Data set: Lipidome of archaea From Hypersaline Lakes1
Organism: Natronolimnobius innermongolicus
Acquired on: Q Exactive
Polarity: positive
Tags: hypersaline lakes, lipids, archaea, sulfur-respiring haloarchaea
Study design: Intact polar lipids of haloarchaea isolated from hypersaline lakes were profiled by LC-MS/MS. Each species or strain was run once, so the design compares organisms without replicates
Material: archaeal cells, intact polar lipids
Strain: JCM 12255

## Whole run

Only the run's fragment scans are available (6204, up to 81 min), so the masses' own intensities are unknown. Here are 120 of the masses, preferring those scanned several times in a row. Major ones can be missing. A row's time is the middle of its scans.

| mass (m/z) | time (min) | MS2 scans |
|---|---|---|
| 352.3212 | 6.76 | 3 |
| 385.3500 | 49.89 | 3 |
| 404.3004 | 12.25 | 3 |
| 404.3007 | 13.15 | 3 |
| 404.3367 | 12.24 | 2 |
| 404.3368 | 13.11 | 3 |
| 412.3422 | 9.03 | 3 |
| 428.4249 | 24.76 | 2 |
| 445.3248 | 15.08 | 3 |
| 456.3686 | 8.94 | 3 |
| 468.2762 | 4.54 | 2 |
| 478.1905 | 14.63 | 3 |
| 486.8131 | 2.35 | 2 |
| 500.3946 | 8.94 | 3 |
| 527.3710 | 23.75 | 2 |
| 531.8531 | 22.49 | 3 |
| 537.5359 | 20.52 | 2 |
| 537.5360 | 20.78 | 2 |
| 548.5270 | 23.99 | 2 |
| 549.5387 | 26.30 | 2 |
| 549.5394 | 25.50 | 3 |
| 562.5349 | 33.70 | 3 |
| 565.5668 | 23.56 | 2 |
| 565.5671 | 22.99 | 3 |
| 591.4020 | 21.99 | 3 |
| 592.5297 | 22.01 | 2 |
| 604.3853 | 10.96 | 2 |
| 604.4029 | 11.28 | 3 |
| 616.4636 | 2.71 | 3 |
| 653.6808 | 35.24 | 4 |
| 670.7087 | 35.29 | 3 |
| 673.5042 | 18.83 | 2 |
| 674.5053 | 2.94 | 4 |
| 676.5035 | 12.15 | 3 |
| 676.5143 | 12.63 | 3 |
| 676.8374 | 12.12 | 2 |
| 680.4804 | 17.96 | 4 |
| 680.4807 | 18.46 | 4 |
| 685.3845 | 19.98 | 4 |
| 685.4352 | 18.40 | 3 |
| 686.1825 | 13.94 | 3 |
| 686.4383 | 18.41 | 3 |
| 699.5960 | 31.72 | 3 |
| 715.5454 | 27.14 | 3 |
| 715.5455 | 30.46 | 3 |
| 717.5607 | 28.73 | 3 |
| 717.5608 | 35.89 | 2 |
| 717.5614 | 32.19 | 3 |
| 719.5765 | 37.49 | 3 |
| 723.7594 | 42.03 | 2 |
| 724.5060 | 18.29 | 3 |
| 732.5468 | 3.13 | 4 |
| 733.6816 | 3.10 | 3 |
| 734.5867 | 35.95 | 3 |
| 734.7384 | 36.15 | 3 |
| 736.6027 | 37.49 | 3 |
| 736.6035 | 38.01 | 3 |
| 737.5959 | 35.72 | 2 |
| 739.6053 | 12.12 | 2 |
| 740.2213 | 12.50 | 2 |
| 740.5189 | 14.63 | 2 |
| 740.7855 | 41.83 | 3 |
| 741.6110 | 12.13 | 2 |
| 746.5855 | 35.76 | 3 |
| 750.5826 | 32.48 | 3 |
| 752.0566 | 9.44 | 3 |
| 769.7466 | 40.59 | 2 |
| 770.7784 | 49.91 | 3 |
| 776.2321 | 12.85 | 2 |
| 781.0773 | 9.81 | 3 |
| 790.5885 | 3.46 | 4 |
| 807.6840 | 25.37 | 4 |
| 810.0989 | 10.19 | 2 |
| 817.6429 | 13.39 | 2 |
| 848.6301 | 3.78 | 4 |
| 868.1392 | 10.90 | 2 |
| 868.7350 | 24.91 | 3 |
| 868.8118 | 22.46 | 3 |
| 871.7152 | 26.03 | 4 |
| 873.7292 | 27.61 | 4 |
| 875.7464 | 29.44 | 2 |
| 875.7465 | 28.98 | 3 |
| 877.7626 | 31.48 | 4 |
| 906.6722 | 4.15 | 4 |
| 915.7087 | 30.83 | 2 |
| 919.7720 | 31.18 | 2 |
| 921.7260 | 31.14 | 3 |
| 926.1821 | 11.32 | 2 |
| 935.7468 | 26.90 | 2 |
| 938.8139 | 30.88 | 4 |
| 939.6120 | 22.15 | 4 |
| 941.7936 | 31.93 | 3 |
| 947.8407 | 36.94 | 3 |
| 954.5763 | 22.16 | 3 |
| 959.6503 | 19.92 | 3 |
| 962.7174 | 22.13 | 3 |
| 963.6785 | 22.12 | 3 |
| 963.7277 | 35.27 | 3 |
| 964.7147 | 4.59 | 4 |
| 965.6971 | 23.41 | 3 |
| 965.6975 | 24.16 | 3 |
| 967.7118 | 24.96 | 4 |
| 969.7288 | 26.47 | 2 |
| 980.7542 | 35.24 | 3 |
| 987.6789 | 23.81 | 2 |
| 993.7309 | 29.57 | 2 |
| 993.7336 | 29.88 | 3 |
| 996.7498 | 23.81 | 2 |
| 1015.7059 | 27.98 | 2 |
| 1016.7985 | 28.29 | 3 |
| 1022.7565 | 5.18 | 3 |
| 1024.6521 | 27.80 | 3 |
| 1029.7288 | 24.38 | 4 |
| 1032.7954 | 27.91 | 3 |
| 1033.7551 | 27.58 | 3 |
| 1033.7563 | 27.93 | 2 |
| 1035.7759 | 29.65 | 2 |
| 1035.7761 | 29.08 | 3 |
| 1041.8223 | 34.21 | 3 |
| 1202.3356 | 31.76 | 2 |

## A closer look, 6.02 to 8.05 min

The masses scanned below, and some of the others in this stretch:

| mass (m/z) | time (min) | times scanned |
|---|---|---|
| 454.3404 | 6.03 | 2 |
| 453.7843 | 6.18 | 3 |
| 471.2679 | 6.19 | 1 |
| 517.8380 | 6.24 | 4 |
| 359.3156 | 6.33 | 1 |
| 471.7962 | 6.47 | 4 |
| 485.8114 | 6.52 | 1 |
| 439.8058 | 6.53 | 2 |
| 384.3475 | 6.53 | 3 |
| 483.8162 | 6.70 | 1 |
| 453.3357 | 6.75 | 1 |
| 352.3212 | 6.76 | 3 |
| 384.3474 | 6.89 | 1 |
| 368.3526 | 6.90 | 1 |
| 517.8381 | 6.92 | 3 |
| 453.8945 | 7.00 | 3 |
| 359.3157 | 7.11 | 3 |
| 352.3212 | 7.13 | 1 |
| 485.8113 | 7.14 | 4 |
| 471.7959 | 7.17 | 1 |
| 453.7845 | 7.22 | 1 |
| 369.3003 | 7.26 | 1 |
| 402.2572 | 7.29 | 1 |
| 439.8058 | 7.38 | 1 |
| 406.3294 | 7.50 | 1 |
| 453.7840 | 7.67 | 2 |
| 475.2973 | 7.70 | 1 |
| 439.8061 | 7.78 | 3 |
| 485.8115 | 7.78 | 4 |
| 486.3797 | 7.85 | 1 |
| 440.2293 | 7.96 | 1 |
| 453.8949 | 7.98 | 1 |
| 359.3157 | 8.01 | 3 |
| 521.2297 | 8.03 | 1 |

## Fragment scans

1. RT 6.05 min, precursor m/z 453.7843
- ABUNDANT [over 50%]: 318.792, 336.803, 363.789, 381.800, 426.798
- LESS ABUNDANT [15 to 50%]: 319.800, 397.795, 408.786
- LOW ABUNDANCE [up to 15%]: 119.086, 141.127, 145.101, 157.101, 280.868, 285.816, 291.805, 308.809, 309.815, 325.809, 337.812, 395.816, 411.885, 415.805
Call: Reads as inorganic or metal-containing ion.

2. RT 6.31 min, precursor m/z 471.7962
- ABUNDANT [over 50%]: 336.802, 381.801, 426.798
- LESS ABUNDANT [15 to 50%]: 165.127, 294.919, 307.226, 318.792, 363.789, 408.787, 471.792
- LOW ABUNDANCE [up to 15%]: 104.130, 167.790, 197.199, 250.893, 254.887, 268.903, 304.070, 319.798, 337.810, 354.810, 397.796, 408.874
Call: Reads as inorganic or metal-containing ion.

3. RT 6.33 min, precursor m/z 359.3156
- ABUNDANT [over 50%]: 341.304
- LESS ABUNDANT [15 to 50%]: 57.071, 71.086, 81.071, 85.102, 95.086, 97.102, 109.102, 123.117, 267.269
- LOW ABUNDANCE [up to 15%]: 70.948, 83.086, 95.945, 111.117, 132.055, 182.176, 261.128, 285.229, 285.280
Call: Probably MG 18:0, C21H42O4, as [M+H]+.
Fragment ions: 57.071 = C4H9+; 71.086 = C5H11+; 81.071 = C6H9+; 83.086 = C6H11+; 85.102 = C6H13+; 95.086 = C7H11+; 97.102 = C7H13+; 109.102 = C8H13+; 111.117 = C8H15+; 123.117 = C9H15+; 267.269 = C18H35O+ (C3H8O3 lost); 285.280 = C18H37O2+ (C3H6O2 lost)

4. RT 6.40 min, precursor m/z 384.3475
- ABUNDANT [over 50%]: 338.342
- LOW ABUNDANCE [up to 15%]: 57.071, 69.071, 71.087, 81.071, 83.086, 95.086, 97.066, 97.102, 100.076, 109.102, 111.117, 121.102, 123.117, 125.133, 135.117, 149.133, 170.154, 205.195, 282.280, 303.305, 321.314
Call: The ion is C23H46NO3+.

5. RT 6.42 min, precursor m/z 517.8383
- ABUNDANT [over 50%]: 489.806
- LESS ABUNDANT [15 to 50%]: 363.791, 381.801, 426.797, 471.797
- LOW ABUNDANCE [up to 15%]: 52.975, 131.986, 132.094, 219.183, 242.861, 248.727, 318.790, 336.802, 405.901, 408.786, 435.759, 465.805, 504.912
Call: Reads as inorganic or metal-containing ion.

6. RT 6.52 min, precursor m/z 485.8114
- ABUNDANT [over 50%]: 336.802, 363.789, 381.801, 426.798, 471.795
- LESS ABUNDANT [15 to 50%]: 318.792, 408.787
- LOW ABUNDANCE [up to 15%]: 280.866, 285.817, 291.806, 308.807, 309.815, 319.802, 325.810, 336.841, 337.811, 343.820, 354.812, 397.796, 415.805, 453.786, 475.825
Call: Reads as inorganic or metal-containing ion.

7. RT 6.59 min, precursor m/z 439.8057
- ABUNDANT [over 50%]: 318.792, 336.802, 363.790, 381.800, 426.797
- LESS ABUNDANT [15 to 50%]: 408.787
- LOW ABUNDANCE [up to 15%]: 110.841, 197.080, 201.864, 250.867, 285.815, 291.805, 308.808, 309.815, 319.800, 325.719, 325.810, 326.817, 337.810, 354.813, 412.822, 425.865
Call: Reads as inorganic or metal-containing ion.

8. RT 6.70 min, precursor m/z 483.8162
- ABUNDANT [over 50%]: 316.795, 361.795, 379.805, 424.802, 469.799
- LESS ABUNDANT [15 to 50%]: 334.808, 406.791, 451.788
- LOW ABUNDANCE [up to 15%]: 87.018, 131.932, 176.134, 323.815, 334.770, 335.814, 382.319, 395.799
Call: Reads as inorganic or metal-containing ion.

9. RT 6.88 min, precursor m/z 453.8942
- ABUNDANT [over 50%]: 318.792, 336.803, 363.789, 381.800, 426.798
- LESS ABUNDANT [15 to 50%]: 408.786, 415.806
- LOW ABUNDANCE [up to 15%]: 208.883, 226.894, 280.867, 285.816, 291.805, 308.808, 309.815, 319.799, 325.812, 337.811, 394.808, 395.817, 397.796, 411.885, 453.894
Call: Reads as inorganic or metal-containing ion.

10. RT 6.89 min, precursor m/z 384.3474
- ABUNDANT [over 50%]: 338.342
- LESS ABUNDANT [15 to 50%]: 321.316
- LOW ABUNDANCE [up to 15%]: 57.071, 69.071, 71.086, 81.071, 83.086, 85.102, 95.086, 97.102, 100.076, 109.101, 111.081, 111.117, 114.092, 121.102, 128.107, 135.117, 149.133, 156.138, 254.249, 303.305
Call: The ion is C23H46NO3+.

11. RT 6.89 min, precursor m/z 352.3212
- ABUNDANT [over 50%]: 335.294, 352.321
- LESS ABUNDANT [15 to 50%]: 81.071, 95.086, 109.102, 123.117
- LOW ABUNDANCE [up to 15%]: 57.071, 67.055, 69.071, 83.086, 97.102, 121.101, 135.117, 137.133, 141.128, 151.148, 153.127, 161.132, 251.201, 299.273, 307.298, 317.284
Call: The ion is C22H42NO2+.

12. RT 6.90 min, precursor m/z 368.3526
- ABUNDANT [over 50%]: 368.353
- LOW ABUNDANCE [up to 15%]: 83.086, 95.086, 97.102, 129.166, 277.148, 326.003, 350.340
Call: The ion is C23H46NO2+.

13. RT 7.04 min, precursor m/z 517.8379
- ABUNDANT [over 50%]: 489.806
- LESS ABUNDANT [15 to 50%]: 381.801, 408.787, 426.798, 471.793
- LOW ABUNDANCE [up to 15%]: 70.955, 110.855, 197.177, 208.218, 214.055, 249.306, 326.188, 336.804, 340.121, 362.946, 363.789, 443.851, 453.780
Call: Reads as inorganic or metal-containing ion.

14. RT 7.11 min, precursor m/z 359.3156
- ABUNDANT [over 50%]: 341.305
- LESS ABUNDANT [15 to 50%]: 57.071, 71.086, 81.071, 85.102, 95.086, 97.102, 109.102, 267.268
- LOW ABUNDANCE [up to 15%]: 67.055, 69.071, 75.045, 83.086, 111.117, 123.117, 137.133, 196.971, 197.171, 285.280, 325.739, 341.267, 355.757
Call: Probably MG 18:0, C21H42O4, as [M+H]+.
Fragment ions: 57.071 = C4H9+; 67.055 = C5H7+; 69.071 = C5H9+; 71.086 = C5H11+; 75.045 = C3H7O2+; 81.071 = C6H9+; 83.086 = C6H11+; 85.102 = C6H13+; 95.086 = C7H11+; 97.102 = C7H13+; 109.102 = C8H13+; 111.117 = C8H15+; 123.117 = C9H15+; 137.133 = C10H17+; 285.280 = C18H37O2+ (C3H6O2 lost)

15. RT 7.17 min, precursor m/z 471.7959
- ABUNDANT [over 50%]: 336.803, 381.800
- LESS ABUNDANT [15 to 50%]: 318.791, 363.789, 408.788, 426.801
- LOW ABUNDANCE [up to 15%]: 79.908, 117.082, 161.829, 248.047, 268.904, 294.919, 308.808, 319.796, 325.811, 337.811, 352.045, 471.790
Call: Reads as inorganic or metal-containing ion.

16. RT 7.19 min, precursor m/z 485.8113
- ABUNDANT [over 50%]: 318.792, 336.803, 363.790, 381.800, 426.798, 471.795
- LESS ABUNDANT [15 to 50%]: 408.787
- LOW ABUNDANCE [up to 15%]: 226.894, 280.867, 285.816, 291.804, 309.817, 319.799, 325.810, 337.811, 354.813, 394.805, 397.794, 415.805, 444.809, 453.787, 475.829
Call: Reads as inorganic or metal-containing ion.

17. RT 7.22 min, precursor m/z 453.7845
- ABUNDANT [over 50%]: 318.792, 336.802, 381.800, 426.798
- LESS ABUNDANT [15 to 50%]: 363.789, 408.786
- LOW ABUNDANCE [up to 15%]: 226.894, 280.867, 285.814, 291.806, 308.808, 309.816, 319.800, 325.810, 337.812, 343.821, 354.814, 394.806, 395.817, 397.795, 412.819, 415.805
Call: Reads as inorganic or metal-containing ion.

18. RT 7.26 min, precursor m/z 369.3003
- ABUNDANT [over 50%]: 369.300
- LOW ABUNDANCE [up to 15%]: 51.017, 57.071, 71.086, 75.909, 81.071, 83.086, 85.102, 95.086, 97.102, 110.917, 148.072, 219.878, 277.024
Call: The ion is C22H41O4+.
Ranked candidates for C22H40O4 [M+H]+: [(3S)-2-oxooxolan-3-yl] octadecanoate, CCCCCCCCCCCCCCCCCC(=O)OC1CCOC1=O: 10%; something else: 90%
Fragment ions: 57.071 = C4H9+; 71.086 = C5H11+; 81.071 = C6H9+; 83.086 = C6H11+; 85.102 = C6H13+; 95.086 = C7H11+; 97.102 = C7H13+; 369.300 = C22H41O4+ precursor

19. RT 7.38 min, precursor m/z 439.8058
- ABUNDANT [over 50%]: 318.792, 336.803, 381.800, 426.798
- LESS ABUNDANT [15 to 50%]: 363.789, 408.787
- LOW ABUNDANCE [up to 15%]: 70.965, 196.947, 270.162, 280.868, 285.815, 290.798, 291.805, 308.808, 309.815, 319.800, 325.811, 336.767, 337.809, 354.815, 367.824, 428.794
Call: Reads as inorganic or metal-containing ion.

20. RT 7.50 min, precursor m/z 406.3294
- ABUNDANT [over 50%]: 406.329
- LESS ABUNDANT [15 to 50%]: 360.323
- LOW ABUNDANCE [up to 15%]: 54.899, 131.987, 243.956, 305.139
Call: The ion is C23H45NNaO3+. This ion alone may not settle the call.

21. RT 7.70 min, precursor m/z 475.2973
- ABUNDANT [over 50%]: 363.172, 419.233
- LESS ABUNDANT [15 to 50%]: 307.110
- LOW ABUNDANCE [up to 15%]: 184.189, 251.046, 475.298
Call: The ion is C28H44O4P+.

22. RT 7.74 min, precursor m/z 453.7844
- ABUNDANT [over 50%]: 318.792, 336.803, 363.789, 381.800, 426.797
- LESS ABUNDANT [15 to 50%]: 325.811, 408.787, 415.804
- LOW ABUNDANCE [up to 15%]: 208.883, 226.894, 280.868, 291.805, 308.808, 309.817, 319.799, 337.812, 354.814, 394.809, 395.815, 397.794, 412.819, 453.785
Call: Reads as inorganic or metal-containing ion.

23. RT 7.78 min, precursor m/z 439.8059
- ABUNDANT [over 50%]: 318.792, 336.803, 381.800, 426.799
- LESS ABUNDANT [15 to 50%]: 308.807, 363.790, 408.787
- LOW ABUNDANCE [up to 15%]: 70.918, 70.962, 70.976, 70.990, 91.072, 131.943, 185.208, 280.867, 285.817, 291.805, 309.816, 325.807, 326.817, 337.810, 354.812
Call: Reads as inorganic or metal-containing ion.

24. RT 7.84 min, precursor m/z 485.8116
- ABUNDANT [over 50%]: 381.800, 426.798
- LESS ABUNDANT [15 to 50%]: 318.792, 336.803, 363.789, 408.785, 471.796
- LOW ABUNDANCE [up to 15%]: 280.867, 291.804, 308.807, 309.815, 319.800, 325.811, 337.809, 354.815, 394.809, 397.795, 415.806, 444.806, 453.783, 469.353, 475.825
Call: Reads as inorganic or metal-containing ion.

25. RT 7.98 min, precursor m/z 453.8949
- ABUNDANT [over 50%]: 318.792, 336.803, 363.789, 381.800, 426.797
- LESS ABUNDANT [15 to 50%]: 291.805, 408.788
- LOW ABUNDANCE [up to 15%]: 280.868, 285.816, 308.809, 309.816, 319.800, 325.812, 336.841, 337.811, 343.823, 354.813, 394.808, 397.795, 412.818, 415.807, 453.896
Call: Reads as inorganic or metal-containing ion.

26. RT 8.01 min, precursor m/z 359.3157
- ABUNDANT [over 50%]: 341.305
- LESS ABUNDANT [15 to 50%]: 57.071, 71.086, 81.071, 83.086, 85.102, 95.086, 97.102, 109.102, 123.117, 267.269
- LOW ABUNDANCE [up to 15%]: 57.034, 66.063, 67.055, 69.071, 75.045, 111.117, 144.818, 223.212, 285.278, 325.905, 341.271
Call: Probably MG 18:0, C21H42O4, as [M+H]+.
Fragment ions: 57.034 = C3H5O+; 57.071 = C4H9+; 67.055 = C5H7+; 69.071 = C5H9+; 71.086 = C5H11+; 75.045 = C3H7O2+; 81.071 = C6H9+; 83.086 = C6H11+; 85.102 = C6H13+; 95.086 = C7H11+; 97.102 = C7H13+; 109.102 = C8H13+; 111.117 = C8H15+; 123.117 = C9H15+; 267.269 = C18H35O+ (C3H8O3 lost)

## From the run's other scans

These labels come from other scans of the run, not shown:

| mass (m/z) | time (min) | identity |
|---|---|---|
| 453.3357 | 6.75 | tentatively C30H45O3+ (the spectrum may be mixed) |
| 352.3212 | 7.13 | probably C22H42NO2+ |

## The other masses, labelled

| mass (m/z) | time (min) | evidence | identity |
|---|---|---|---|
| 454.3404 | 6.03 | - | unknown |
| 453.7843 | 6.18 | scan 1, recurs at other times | probably an inorganic or metal-containing ion (perhaps background, or a peak's tail) |
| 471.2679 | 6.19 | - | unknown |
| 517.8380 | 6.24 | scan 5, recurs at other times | probably an inorganic or metal-containing ion (perhaps background, or a peak's tail) |
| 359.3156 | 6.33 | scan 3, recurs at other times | likely MG 18:0, C21H42O4 [M+H]+ (perhaps background, or a peak's tail) |
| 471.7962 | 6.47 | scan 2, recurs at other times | probably an inorganic or metal-containing ion (perhaps background, or a peak's tail) |
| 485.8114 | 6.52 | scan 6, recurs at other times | probably an inorganic or metal-containing ion (perhaps background, or a peak's tail) |
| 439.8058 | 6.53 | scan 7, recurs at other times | probably an inorganic or metal-containing ion (perhaps background, or a peak's tail) |
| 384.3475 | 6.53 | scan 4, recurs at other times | probably C23H46NO3+ (perhaps background, or a peak's tail) |
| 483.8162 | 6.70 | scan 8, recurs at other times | probably an inorganic or metal-containing ion (perhaps background, or a peak's tail) |
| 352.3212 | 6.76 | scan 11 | probably C22H42NO2+ |
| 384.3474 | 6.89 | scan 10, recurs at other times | probably C23H46NO3+ (perhaps background, or a peak's tail) |
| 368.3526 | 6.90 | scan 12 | probably C23H46NO2+ |
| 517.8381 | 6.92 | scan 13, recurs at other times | probably an inorganic or metal-containing ion (perhaps background, or a peak's tail) |
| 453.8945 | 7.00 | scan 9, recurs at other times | probably an inorganic or metal-containing ion (perhaps background, or a peak's tail) |
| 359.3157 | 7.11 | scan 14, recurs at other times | likely MG 18:0, C21H42O4 [M+H]+ (perhaps background, or a peak's tail) |
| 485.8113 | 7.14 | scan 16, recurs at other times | probably an inorganic or metal-containing ion (perhaps background, or a peak's tail) |
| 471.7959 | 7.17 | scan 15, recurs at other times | probably an inorganic or metal-containing ion (perhaps background, or a peak's tail) |
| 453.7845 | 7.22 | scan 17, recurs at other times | probably an inorganic or metal-containing ion (perhaps background, or a peak's tail) |
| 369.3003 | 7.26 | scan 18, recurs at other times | C22H41O4+ (perhaps background, or a peak's tail) |
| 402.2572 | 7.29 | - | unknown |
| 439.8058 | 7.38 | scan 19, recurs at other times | probably an inorganic or metal-containing ion (perhaps background, or a peak's tail) |
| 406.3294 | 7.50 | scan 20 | probably C23H45NNaO3+ |
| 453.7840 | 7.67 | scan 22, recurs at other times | probably an inorganic or metal-containing ion (perhaps background, or a peak's tail) |
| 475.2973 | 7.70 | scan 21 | probably C28H44O4P+ |
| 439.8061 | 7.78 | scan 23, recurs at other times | probably an inorganic or metal-containing ion (perhaps background, or a peak's tail) |
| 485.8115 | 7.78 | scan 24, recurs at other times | probably an inorganic or metal-containing ion (perhaps background, or a peak's tail) |
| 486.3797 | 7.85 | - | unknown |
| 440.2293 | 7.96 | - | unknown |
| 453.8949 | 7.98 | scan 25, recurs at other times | probably an inorganic or metal-containing ion (perhaps background, or a peak's tail) |
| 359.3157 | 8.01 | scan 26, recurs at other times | likely MG 18:0, C21H42O4 [M+H]+ (perhaps background, or a peak's tail) |
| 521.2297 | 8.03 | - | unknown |